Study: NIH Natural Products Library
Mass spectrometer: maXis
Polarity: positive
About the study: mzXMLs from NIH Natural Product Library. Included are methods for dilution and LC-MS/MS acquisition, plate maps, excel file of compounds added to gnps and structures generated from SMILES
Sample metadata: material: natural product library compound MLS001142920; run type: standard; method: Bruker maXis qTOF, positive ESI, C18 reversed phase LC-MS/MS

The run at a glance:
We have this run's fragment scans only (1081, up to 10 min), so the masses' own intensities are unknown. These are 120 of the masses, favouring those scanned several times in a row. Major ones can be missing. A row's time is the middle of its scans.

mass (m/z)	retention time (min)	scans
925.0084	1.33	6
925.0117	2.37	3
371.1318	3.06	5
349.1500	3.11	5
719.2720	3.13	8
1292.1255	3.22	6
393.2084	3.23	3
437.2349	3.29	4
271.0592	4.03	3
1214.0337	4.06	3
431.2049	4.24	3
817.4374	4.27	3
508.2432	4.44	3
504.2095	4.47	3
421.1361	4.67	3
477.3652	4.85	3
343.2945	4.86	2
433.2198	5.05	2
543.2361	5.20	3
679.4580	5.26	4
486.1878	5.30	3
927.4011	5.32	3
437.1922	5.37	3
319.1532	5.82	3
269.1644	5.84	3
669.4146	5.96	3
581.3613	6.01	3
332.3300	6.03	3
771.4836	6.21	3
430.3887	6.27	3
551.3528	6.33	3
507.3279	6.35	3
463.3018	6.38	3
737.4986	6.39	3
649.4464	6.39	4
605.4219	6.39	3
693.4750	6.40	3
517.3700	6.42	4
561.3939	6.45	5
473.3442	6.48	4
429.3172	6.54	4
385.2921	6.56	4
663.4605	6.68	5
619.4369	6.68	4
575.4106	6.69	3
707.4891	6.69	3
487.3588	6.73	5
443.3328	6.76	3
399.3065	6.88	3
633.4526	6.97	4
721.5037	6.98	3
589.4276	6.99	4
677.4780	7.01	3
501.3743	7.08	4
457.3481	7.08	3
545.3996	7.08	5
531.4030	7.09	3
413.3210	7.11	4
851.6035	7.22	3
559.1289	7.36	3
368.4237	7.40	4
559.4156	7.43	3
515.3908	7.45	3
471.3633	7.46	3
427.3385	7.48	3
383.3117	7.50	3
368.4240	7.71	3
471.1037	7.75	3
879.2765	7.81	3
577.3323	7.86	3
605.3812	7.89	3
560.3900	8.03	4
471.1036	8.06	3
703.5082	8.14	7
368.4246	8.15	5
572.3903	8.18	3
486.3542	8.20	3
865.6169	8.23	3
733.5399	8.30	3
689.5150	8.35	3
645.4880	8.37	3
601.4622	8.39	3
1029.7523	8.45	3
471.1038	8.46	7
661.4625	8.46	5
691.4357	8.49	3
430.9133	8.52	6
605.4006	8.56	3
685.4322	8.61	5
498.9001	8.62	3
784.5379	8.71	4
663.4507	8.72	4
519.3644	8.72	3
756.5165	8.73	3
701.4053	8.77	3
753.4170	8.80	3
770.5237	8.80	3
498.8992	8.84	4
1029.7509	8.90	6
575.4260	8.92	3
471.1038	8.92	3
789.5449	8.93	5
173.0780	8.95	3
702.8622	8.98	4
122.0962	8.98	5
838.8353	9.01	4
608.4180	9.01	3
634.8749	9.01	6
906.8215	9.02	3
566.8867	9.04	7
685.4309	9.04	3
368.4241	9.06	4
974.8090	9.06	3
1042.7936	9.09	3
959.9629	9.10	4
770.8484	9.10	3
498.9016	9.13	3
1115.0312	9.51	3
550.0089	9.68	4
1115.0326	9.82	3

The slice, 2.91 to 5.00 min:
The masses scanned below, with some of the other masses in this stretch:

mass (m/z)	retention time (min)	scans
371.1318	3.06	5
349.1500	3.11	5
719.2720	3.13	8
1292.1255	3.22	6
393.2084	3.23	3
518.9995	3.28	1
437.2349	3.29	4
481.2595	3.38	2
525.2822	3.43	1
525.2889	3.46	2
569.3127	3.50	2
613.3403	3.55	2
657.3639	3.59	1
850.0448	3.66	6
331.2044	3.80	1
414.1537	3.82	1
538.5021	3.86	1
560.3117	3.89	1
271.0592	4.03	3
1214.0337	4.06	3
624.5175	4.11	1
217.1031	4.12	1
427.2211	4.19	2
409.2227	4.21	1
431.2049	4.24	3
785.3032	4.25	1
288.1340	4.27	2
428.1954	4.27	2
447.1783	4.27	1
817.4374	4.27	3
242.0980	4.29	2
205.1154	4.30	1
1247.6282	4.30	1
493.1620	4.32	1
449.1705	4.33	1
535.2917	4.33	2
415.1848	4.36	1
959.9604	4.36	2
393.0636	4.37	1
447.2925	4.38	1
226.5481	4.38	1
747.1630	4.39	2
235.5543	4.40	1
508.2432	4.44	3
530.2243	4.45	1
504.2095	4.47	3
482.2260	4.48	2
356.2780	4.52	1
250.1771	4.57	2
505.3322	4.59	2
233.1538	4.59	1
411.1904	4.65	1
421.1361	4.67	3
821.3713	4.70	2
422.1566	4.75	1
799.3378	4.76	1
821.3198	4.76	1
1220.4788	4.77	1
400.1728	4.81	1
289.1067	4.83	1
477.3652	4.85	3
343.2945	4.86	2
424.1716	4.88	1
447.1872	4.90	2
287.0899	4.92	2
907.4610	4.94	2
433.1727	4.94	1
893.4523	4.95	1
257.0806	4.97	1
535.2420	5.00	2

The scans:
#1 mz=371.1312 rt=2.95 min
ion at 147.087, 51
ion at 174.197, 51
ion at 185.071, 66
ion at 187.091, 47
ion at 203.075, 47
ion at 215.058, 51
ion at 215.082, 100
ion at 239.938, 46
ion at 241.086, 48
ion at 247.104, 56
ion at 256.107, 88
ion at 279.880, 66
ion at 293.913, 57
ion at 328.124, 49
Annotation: Ion C16H20N4NaO5+, likely [M+Na]+ of C16H20N4O5; structure open. This ion alone may not settle the call.
Peaks:
  147.087 C4H11N4O2+
  185.071 C11H9N2O+ (C5H11N2NaO4 lost)
  203.075 C4H12N4NaO4+ (C12H8O lost)

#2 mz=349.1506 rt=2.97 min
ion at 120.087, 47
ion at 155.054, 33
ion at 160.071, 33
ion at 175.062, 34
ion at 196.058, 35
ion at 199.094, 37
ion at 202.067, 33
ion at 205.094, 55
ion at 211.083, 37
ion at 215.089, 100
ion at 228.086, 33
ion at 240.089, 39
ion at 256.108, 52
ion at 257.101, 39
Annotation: Appears at about the same time as scan 1, and together they fit one molecule, C16H20N4O5, as [M+Na]+ there and [M+H]+ here. The ion is then C16H21N4O5+.
Ranked candidates for C16H20N4O5 [M+H]+:
  Porfiromycin, COC12C(COC(N)=O)C3=C(C(=O)C(C)=C(N)C3=O)N1CC1C2N1C (0.49)
  CNC1=C(C)C(=O)C2=C(C1=O)C(COC(N)=O)C1(OC)C3NC3CN21 (0.06)
  CNC1=C(C)C(=O)C2=C(C1=O)C(COC(N)=O)C1(O)C3C(CN21)N3C (0.05)
  CCC1=C(N)C(=O)C2=C(C1=O)N1CC3NC3C1(OC)C2COC(N)=O (0.04)
  COC12C(COC(N)=O)C3=C(C(=O)C(C)=C(N)C3=O)N1CC1(C)NC12 (0.04)
  none of these (0.32)
Peaks:
  160.071 C5H10N3O3+ (C11H11NO2 lost)
  202.067 C15H8N+
  205.094 C6H13N4O4+ (C10H8O lost)
  211.083 C8H11N4O3+ (C8H10O2 lost)
  228.086 C10H14NO5+ (C6H7N3 lost)
  240.089 C11H14NO5+ (C5H7N3 lost)
  256.108 C14H14N3O2+ (C2H7NO3 lost)

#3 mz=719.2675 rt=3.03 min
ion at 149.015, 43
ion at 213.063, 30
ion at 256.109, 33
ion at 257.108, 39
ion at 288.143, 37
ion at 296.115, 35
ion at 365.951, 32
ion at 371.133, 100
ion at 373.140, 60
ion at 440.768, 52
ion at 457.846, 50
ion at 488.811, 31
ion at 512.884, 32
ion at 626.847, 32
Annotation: Appears at about the same time as scan 1, and the two masses fit one molecule, C16H20N4O5, as [M+Na]+ there and [2M+Na]+ here. So this ion is probably C32H40N8NaO10+.

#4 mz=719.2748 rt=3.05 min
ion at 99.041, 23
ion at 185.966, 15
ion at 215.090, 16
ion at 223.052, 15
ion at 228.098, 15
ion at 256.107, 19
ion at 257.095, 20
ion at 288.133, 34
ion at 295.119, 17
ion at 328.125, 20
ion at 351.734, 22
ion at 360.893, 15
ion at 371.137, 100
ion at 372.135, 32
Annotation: Elutes with scan 1, and together they fit one molecule, C16H20N4O5, as [M+Na]+ there and [2M+Na]+ here. Tentatively Porfiromycin, COC12C(COC(N)=O)C3=C(C(=O)C(C)=C(N)C3=O)N1CC1C2N1C or a related isomer (C16H20N4O5, [2M+Na]+). This ion alone may not settle the call.

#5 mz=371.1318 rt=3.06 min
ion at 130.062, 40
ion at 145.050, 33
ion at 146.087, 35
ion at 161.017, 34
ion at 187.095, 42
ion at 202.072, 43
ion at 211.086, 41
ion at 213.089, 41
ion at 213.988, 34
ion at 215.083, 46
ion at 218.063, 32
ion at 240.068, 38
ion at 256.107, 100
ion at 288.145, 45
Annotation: Comes out with scan 4, and the two masses fit one molecule, C16H20N4O5, as [2M+Na]+ there and [M+Na]+ here. Tentatively Porfiromycin, COC12C(COC(N)=O)C3=C(C(=O)C(C)=C(N)C3=O)N1CC1C2N1C or a related isomer (C16H20N4O5, [M+Na]+). This ion alone may not settle the call.
Peaks:
  161.017 C2H6N2NaO5+
  202.072 C8H12NO5+ (C8H8N3Na lost)
  240.068 C14H10NO3+

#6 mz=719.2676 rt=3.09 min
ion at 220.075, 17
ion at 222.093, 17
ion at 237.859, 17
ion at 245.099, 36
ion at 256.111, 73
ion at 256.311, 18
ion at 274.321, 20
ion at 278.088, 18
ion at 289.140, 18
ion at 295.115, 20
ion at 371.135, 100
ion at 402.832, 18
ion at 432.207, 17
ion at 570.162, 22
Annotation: Appears at about the same time as scan 1, and together they fit one molecule, C16H20N4O5, as [M+Na]+ there and [2M+Na]+ here. [2M+Na]+ of C16H20N4O5; best candidate, uncertain: Porfiromycin, COC12C(COC(N)=O)C3=C(C(=O)C(C)=C(N)C3=O)N1CC1C2N1C. This ion alone may not settle the call.

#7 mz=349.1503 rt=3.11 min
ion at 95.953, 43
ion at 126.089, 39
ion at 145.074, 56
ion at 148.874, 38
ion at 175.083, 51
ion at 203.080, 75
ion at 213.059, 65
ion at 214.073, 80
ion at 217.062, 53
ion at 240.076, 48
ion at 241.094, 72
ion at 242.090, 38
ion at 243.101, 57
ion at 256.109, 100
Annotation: Comes out with scan 4, and together they fit one molecule, C16H20N4O5, as [2M+Na]+ there and [M+H]+ here. [M+H]+ of C16H20N4O5; best candidate, uncertain: Porfiromycin, COC12C(COC(N)=O)C3=C(C(=O)C(C)=C(N)C3=O)N1CC1C2N1C. This scan alone may not settle the call.
Ranked candidates for C16H20N4O5 [M+H]+:
  Porfiromycin, COC12C(COC(N)=O)C3=C(C(=O)C(C)=C(N)C3=O)N1CC1C2N1C (0.58)
  CNC1=C(C)C(=O)C2=C(C1=O)C(COC(N)=O)C1(OC)C3NC3CN21 (0.08)
  CNC1Cn2c3c(c(COC(N)=O)c2C1OC)C(=O)C(N)=C(C)C3=O (0.03)
  COC12C(COC(N)=O)C3=C(C(=O)C=C(N(C)C)C3=O)N1CC1NC12 (0.03)
  none of these (0.28)
Peaks:
  175.083 C5H11N4O3+ (C11H10O2 lost)
  214.073 C9H12NO5+ (C7H9N3 lost)
  217.062 C11H9N2O3+ (C5H12N2O2 lost)
  240.076 C13H10N3O2+
  241.094 C9H13N4O4+ (C7H8O lost)
  256.109 C14H14N3O2+ (C2H7NO3 lost)

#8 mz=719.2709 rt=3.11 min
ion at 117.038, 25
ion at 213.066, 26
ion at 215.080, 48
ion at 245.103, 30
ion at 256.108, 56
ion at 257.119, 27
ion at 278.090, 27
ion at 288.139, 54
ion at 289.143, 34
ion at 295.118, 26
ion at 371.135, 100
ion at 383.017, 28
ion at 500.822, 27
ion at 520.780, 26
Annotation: Comes out with scan 1, and together they fit one molecule, C16H20N4O5, as [M+Na]+ there and [2M+Na]+ here. [2M+Na]+ of C16H20N4O5; best candidate, uncertain: Porfiromycin, COC12C(COC(N)=O)C3=C(C(=O)C(C)=C(N)C3=O)N1CC1C2N1C. This ion alone may not settle the call.

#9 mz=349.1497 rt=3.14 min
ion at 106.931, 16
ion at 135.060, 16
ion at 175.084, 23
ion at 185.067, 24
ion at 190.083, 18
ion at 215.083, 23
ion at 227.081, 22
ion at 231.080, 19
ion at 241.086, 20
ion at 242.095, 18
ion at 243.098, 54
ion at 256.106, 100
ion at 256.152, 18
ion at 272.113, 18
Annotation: Comes out with scan 4, and together they fit one molecule, C16H20N4O5, as [2M+Na]+ there and [M+H]+ here. Tentatively Porfiromycin, COC12C(COC(N)=O)C3=C(C(=O)C(C)=C(N)C3=O)N1CC1C2N1C or a related isomer (C16H20N4O5, [M+H]+). Class: Indoles and derivatives.
Ranked candidates for C16H20N4O5 [M+H]+:
  Porfiromycin, COC12C(COC(N)=O)C3=C(C(=O)C(C)=C(N)C3=O)N1CC1C2N1C (0.32)
  CNC1=C(C)C(=O)C2=C(C1=O)C(COC(N)=O)C1(OC)C3NC3CN21 (0.09)
  COC12C(COC(N)=O)C3=C(C(O)=C(C)C(=N)C3=O)N1CC1C2N1C (0.07)
  CCC1=C(N)C(=O)C2=C(C1=O)N1CC3NC3C1(OC)C2COC(N)=O (0.03)
  none of these (0.49)
Peaks:
  185.067 C6H9N4O3+ (C10H12O2 lost)
  190.083 C6H12N3O4+ (C10H9NO lost)
  215.083 C12H11N2O2+ (C4H10N2O3 lost)
  242.095 C13H12N3O2+ (C3H9NO3 lost)
  243.098 C10H15N2O5+ (C6H6N2 lost)

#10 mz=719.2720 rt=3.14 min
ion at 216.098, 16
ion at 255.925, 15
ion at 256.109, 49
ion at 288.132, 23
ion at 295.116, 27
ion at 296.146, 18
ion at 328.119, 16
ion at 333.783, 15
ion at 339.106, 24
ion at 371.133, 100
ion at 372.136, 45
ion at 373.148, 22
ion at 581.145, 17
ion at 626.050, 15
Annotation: Comes out with scan 1, and the two masses fit one molecule, C16H20N4O5, as [M+Na]+ there and [2M+Na]+ here. [2M+Na]+ of C16H20N4O5; best candidate, uncertain: Porfiromycin, COC12C(COC(N)=O)C3=C(C(=O)C(C)=C(N)C3=O)N1CC1C2N1C. This ion alone may not settle the call.

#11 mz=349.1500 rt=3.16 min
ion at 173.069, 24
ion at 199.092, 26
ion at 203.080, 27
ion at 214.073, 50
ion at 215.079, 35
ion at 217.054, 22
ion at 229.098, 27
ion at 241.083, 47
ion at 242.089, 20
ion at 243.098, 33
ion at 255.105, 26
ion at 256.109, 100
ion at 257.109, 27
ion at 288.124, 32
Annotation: Elutes with scan 4, and the two masses fit one molecule, C16H20N4O5, as [2M+Na]+ there and [M+H]+ here. [M+H]+ of C16H20N4O5; best candidate, uncertain: Porfiromycin, COC12C(COC(N)=O)C3=C(C(=O)C(C)=C(N)C3=O)N1CC1C2N1C.
Ranked candidates for C16H20N4O5 [M+H]+:
  Porfiromycin, COC12C(COC(N)=O)C3=C(C(=O)C(C)=C(N)C3=O)N1CC1C2N1C (0.64)
  CNC1=C(C)C(=O)C2=C(C1=O)C(COC(N)=O)C1(OC)C3NC3CN21 (0.09)
  CNC1Cn2c3c(c(COC(N)=O)c2C1OC)C(=O)C(N)=C(C)C3=O (0.03)
  COC12C(COC(N)=O)C3=C(C(=O)C=C(N(C)C)C3=O)N1CC1NC12 (0.03)
  none of these (0.21)
Peaks:
  214.073 C9H12NO5+ (C7H9N3 lost)
  215.079 C7H11N4O4+ (C9H10O lost)
  229.098 C13H13N2O2+ (C3H8N2O3 lost)
  241.083 C10H13N2O5+ (C6H8N2 lost)
  243.098 C10H15N2O5+ (C6H6N2 lost)
  256.109 C14H14N3O2+ (C2H7NO3 lost)

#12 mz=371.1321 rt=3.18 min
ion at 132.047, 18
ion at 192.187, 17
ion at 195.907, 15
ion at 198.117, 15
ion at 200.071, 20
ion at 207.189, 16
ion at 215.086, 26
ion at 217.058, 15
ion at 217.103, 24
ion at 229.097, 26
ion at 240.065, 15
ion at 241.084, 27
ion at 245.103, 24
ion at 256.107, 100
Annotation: Elutes with scan 4, and the two masses fit one molecule, C16H20N4O5, as [2M+Na]+ there and [M+Na]+ here. [M+Na]+ of C16H20N4O5; best candidate, uncertain: Porfiromycin, COC12C(COC(N)=O)C3=C(C(=O)C(C)=C(N)C3=O)N1CC1C2N1C. This ion alone may not settle the call.
Peaks:
  132.047 C8H6NO+

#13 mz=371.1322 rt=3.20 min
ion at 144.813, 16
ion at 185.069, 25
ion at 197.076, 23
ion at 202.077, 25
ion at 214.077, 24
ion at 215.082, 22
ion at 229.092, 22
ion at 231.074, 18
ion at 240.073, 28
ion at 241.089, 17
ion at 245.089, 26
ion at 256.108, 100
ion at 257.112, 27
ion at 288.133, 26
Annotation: Appears at about the same time as scan 4, and the two masses fit one molecule, C16H20N4O5, as [2M+Na]+ there and [M+Na]+ here. [M+Na]+ of C16H20N4O5; best candidate, uncertain: Porfiromycin, COC12C(COC(N)=O)C3=C(C(=O)C(C)=C(N)C3=O)N1CC1C2N1C. This ion alone may not settle the call.

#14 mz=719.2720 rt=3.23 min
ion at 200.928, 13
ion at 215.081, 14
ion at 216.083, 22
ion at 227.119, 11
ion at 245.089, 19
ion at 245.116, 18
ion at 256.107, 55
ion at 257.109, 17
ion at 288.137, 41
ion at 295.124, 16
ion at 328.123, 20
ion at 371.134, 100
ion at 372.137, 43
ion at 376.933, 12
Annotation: This mass peaks at the same time as that of scan 1, and the two masses fit one molecule, C16H20N4O5, as [M+Na]+ there and [2M+Na]+ here. [2M+Na]+ of C16H20N4O5; best candidate, uncertain: Porfiromycin, COC12C(COC(N)=O)C3=C(C(=O)C(C)=C(N)C3=O)N1CC1C2N1C. This ion alone may not settle the call.

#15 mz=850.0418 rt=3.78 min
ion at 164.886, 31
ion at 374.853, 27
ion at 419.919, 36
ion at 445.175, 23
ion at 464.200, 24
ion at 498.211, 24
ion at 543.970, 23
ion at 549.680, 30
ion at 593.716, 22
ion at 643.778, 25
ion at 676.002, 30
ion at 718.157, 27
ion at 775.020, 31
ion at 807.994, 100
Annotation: Losses from the precursor: C3H6 to 807.994, C2H5NO2 to 775.020.

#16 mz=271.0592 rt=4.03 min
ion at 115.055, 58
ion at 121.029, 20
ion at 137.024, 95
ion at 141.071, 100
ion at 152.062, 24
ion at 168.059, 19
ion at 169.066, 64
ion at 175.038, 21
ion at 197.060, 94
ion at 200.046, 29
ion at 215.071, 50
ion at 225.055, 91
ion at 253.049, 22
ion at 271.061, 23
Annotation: Ion formula C15H11O5+; adduct and structure open.
Peaks:
  115.055 C9H7+ (C6H4O5 lost)
  121.029 C7H5O2+ (C8H6O3 lost)
  137.024 C7H5O3+ (C8H6O2 lost)
  141.071 C11H9+ (C4H2O5 lost)
  169.066 C12H9O+ (C3H2O4 lost)
  175.038 C10H7O3+ (C5H4O2 lost)
  197.060 C13H9O2+ (C2H2O3 lost)
  215.071 C13H11O3+ (C2O2 lost)
  225.055 C14H9O3+ (CH2O2 lost)
  253.049 C15H9O4+ (H2O lost)
  271.061 precursor

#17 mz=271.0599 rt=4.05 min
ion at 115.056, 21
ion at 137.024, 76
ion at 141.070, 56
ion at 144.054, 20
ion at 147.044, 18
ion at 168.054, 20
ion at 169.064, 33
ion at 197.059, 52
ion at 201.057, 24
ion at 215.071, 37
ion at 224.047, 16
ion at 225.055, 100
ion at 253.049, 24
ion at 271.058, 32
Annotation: [M+H]+ of C15H10O5. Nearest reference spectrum sulfuretin, O=C1C(=Cc2ccc(O)c(O)c2)Oc2cc(O)ccc21; the fit is partial, so an isomer is as likely. Belongs to Phenylpropanoids and polyketides / Aurone flavonoids.
Peaks:
  115.056 C9H7+ (C6H4O5 lost)
  137.024 C7H5O3+ (C8H6O2 lost)
  141.070 C11H9+ (C4H2O5 lost)
  147.044 C9H7O2+ (C6H4O3 lost)
  169.064 C12H9O+ (C3H2O4 lost)
  197.059 C13H9O2+ (C2H2O3 lost)
  201.057 C12H9O3+ (C3H2O2 lost)
  215.071 C13H11O3+ (C2O2 lost)
  225.055 C14H9O3+ (CH2O2 lost)
  253.049 C15H9O4+ (H2O lost)
  271.058 precursor

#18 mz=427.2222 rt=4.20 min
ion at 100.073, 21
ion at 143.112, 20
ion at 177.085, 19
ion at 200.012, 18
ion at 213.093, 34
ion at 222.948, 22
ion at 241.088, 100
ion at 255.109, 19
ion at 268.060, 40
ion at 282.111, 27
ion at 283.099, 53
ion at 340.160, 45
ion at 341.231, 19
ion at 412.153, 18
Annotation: Tentatively Cc1coc2c(C)c3oc(=O)c(CCC(=O)NCCCN4CCOCC4)c(C)c3cc12 or a related isomer (C24H30N2O5, [M+H]+). Class: Coumarins and derivatives.
Ranked candidates for C24H30N2O5 [M+H]+:
  Cc1coc2c(C)c3oc(=O)c(CCC(=O)NCCCN4CCOCC4)c(C)c3cc12 (0.31)
  Cc1oc2cc3oc(=O)c(CCC(=O)NCCCN4CCOCC4)c(C)c3cc2c1C (0.21)
  Cc1oc2c(c(C)cc3oc(=O)c(CC(=O)NCCCN4CCOCC4)c(C)c32)c1C (0.04)
  none of these (0.44)
Peaks:
  213.093 C14H13O2+
  241.088 C15H13O3+ (C9H18N2O2 lost)
  268.060 C15H10NO4+ (C9H21NO lost)
  282.111 C17H16NO3+ (C7H15NO2 lost)
  283.099 C17H15O4+ (C7H16N2O lost)

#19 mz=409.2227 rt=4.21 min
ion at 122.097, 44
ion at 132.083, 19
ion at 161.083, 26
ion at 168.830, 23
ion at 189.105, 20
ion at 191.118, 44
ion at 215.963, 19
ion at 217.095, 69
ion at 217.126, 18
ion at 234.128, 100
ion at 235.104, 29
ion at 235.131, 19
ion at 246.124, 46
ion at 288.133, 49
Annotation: Ion C23H29N4O3+, likely [M+H]+ of C23H28N4O3; structure open. Class: Lupin alkaloids.
Ranked candidates for C23H28N4O3 [M+H]+:
  Cc1ccc(C)c(NC(=O)CCNC(=O)N2CC3CC(C2)c2cccc(=O)n2C3)c1 (0.14)
  Cc1ccc(NC(=O)CCNC(=O)N2CC3CC(C2)c2cccc(=O)n2C3)c(C)c1 (0.13)
  Cc1cc(C)cc(NC(=O)CCNC(=O)N2CC3CC(C2)c2cccc(=O)n2C3)c1 (0.11)
  CCc1ccc(NC(=O)CCNC(=O)N2CC3CC(C2)c2cccc(=O)n2C3)cc1 (0.07)
  none of these (0.55)
Peaks:
  122.097 C8H12N+
  132.083 C9H10N+
  161.083 C8H9N4+
  189.105 C11H13N2O+
  191.118 C11H15N2O+
  234.128 C17H16N+ (C6H13N3O3 lost)
  246.124 C13H16N3O2+ (C10H13NO lost)
  288.133 C15H18N3O3+ (C8H11N lost)

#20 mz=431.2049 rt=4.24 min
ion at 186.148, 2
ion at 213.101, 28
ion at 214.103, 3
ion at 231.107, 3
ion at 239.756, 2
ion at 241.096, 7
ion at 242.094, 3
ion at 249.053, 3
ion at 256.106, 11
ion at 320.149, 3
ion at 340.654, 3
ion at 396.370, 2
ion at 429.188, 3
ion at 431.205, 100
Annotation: Elutes with scan 19, and together they fit one molecule, C23H28N4O3, as [M+H]+ there and [M+Na]+ here. Tentatively Cc1cc(C)cc(NC(=O)CCNC(=O)N2CC3CC(C2)c2cccc(=O)n2C3)c1 or a related isomer (C23H28N4O3, [M+Na]+). This ion alone may not settle the call.
Peaks:
  256.106 C12H15N3NaO2+ (C11H13NO lost)
  431.205 precursor

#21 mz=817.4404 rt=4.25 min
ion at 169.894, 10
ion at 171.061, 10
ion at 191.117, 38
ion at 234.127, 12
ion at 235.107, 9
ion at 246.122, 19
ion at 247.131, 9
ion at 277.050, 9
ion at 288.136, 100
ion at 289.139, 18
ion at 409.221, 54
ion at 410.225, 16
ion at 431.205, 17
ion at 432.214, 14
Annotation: Appears at about the same time as scan 20, and together they fit one molecule, C23H28N4O3, as [M+Na]+ there and [2M+H]+ here. Tentatively Cc1cc(C)cc(NC(=O)CCNC(=O)N2CC3CC(C2)c2cccc(=O)n2C3)c1 or a related isomer (C23H28N4O3, [2M+H]+). This ion alone may not settle the call.
Peaks:
  191.117 C11H15N2O+

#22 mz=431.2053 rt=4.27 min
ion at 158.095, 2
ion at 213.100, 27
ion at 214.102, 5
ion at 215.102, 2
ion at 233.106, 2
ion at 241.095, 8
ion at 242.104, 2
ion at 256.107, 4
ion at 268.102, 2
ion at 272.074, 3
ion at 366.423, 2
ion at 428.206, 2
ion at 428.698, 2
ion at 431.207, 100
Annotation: Appears at about the same time as scan 19, and the two masses fit one molecule, C23H28N4O3, as [M+H]+ there and [M+Na]+ here. Tentatively Cc1cc(C)cc(NC(=O)CCNC(=O)N2CC3CC(C2)c2cccc(=O)n2C3)c1 or a related isomer (C23H28N4O3, [M+Na]+). This ion alone may not settle the call.
Peaks:
  241.095 C12H14N2NaO2+ (C11H14N2O lost)
  431.207 precursor

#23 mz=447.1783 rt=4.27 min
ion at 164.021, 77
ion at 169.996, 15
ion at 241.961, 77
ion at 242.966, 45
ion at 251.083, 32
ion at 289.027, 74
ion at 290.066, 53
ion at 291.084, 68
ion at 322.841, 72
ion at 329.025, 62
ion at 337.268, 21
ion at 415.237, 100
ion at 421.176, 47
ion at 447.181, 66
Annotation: Appears at about the same time as scan 20, and together they fit one molecule, C23H28N4O3, as [M+Na]+ there and [M+K]+ here. That would make the ion C23H28KN4O3+.

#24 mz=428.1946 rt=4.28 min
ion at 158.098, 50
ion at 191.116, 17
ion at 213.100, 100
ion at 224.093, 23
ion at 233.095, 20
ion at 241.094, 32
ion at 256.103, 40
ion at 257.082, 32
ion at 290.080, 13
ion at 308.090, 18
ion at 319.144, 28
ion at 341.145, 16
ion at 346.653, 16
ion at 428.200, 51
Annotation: Ion formula probably C24H27N3NaO3+. This ion alone may not settle the call.
Peaks:
  158.098 C11H12N+
  191.116 C9H16N2NaO+
  213.100 C11H14N2NaO+
  241.094 C12H14N2NaO2+ (C12H13NO lost)
  428.200 precursor

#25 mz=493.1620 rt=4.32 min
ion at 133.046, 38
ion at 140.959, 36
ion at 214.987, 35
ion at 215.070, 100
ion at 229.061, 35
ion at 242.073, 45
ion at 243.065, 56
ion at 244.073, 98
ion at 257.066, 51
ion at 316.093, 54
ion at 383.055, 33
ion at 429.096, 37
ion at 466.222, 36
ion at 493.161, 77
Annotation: Not annotated.

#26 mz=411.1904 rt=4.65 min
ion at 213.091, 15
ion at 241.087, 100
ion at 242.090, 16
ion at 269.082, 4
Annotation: Ion formula probably C23H27N2O5+.
Peaks:
  213.091 C14H13O2+ (C9H14N2O3 lost)
  241.087 C15H13O3+ (C8H14N2O2 lost)

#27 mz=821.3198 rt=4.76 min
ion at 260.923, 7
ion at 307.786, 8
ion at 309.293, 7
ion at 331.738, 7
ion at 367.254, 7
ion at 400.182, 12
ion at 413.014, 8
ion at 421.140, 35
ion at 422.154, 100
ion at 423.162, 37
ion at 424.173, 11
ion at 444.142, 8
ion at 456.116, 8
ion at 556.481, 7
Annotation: Tentatively Cc1cc(OCC(=O)N2CCC(C(=O)O)CC2)c2c3c(c(=O)oc2c1)CCCC3 or a related isomer (C22H25NO6, [2M+Na]+). This ion alone may not settle the call.
Peaks:
  309.293 C19H37N2O+
  367.254 C18H36N2NaO4+
  400.182 C15H30NO11+

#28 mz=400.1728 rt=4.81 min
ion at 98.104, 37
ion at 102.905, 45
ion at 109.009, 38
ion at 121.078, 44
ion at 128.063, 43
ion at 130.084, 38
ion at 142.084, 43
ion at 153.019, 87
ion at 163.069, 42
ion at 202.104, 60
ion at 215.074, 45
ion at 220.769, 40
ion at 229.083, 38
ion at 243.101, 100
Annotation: Elutes with scan 27, and together they fit one molecule, C22H25NO6, as [2M+Na]+ there and [M+H]+ here. Tentatively Cc1cc(OCC(=O)N2CCC(C(=O)O)CC2)c2c3c(c(=O)oc2c1)CCCC3 or a related isomer (C22H25NO6, [M+H]+). Much of the strong signal is not assigned to this ion.

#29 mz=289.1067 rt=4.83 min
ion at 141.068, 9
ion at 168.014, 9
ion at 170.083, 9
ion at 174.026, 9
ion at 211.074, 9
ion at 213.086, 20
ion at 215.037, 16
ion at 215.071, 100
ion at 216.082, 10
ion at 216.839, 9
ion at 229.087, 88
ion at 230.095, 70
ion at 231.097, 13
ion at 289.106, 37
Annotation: Ion formula probably C16H17O5+.
Ranked candidates for C16H16O5 [M+H]+:
  Cc1c(OCC(=O)O)ccc2c3c(c(=O)oc12)CCCC3 (0.19)
  Cc1cc(OCC(=O)O)c2c3c(c(=O)oc2c1)CCCC3 (0.13)
  none of these (0.68)
Peaks:
  211.074 C14H11O2+ (C2H6O3 lost)
  215.071 C13H11O3+ (C3H6O2 lost)
  229.087 C14H13O3+ (C2H4O2 lost)
  289.106 precursor

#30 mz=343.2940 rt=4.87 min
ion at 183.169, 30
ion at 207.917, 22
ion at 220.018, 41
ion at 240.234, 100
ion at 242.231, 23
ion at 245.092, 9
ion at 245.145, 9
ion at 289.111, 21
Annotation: Ion formula probably C19H39N2O3+. Much of the strong signal is not assigned to this ion.

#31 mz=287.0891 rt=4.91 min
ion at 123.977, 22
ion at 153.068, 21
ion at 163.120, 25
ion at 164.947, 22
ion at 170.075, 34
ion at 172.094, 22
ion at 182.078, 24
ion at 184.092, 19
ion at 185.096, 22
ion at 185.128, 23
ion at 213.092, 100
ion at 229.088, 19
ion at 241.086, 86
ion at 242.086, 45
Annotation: Ion formula probably C16H15O5+. Much of the strong signal is not assigned to this ion.

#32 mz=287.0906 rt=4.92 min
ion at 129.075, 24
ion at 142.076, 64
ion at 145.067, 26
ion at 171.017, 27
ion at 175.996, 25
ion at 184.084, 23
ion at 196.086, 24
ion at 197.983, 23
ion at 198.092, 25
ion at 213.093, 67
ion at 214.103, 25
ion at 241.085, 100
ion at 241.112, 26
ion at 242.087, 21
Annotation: Ion C16H15O5+, likely [M+H]+ of C16H14O5; structure open. Much of the strong signal is not assigned to this ion.

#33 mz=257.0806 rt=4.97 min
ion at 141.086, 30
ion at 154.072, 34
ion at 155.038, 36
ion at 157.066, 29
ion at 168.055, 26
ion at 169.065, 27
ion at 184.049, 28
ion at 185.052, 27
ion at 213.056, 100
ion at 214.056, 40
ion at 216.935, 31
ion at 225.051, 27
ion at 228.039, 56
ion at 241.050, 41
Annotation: Ion C15H13O4+, likely [M+H]+ of C15H12O4; structure open. Much of the strong signal is not assigned to this ion.

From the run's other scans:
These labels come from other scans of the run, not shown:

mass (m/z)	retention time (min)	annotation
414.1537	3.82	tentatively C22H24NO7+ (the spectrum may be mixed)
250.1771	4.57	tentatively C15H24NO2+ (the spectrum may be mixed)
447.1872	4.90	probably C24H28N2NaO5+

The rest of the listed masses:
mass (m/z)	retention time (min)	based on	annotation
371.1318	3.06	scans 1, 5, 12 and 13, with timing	probably [M+Na]+ of the molecule that gives 349.1500 (tentatively Porfiromycin)
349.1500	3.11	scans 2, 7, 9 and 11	tentatively Porfiromycin, C16H20N4O5 [M+H]+
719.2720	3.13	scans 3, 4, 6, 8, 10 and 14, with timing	probably [2M+Na]+ of the molecule that gives 349.1500 (tentatively Porfiromycin)
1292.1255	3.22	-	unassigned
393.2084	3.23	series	probably a PEG-type polymer or detergent, in a series with steps of C2H4O
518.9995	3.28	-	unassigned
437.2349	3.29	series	probably a PEG-type polymer or detergent, in a series with steps of C2H4O
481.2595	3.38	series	probably a PEG-type polymer or detergent, in a series with steps of C2H4O
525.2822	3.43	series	probably a PEG-type polymer or detergent, in a series with steps of C2H4O
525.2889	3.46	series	probably a PEG-type polymer or detergent, in a series with steps of C2H4O
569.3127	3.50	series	probably a PEG-type polymer or detergent, in a series with steps of C2H4O
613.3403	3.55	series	probably a PEG-type polymer or detergent, in a series with steps of C2H4O
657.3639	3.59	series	probably a PEG-type polymer or detergent, in a series with steps of C2H4O
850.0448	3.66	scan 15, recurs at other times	unassigned (perhaps background, or a peak's tail)
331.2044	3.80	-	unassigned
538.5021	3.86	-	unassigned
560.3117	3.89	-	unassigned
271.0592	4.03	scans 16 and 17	tentatively sulfuretin or an isomer, C15H10O5 [M+H]+
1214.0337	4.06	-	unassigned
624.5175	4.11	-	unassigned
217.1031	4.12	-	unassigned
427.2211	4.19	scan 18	tentatively Cc1coc2c(C)c3oc(=O)c(CCC(=O)NCCCN4CCOCC4)c(C)c3cc12 or an isomer, C24H30N2O5 [M+H]+
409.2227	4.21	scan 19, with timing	probably [M+H]+ of the molecule that gives 431.2049 (C23H28N4O3)
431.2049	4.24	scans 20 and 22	tentatively Cc1cc(C)cc(NC(=O)CCNC(=O)N2CC3CC(C2)c2cccc(=O)n2C3)c1 or an isomer, C23H28N4O3 [M+Na]+
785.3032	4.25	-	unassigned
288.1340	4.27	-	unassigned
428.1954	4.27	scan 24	tentatively C24H27N3NaO3+
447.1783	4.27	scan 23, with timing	probably [M+K]+ of the molecule that gives 431.2049 (C23H28N4O3)
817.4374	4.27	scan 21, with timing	probably [2M+H]+ of the molecule that gives 431.2049 (C23H28N4O3)
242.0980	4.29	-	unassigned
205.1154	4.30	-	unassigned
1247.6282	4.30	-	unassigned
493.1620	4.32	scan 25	unassigned
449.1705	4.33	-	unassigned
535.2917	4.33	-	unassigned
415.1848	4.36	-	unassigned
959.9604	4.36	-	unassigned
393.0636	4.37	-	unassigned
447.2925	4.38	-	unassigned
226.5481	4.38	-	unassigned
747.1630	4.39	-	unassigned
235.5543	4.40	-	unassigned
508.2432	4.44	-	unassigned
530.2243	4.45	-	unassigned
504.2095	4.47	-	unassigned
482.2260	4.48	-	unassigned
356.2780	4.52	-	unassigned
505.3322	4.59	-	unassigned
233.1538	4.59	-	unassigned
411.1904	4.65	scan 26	tentatively C23H27N2O5+
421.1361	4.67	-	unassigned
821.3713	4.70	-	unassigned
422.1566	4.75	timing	probably [M+Na]+ of the molecule that gives 400.1728 (C22H25NO6)
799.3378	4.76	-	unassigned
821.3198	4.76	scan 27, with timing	probably [2M+Na]+ of the molecule that gives 400.1728 (C22H25NO6)
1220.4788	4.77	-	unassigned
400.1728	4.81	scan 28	tentatively Cc1cc(OCC(=O)N2CCC(C(=O)O)CC2)c2c3c(c(=O)oc2c1)CCCC3 or an isomer, C22H25NO6 [M+H]+ (the spectrum may be mixed)
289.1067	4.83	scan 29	tentatively C16H17O5+
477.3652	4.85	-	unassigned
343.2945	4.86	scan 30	tentatively C19H39N2O3+ (the spectrum may be mixed)
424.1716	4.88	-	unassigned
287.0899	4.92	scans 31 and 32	probably C16H14O5 [M+H]+ (the spectrum may be mixed)
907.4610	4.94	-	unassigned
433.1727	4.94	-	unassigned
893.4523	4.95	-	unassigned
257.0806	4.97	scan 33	probably C15H12O4 [M+H]+ (the spectrum may be mixed)
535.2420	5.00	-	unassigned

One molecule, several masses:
- At 3.11 min, 3 masses probably come from one molecule, tentatively Porfiromycin (C16H20N4O5): 349.1500 [M+H]+, 371.1318 [M+Na]+ and 719.2720 [2M+Na]+.
- At 4.24 min, 4 masses probably come from one molecule, tentatively Cc1cc(C)cc(NC(=O)CCNC(=O)N2CC3CC(C2)c2cccc(=O)n2C3)c1 or an isomer (C23H28N4O3): 431.2049 [M+Na]+, 409.2227 [M+H]+, 447.1783 [M+K]+ and 817.4374 [2M+H]+.
- At 4.81 min, 3 masses probably come from one molecule, tentatively Cc1cc(OCC(=O)N2CCC(C(=O)O)CC2)c2c3c(c(=O)oc2c1)CCCC3 or an isomer (C22H25NO6): 400.1728 [M+H]+, 422.1566 [M+Na]+ and 821.3198 [2M+Na]+.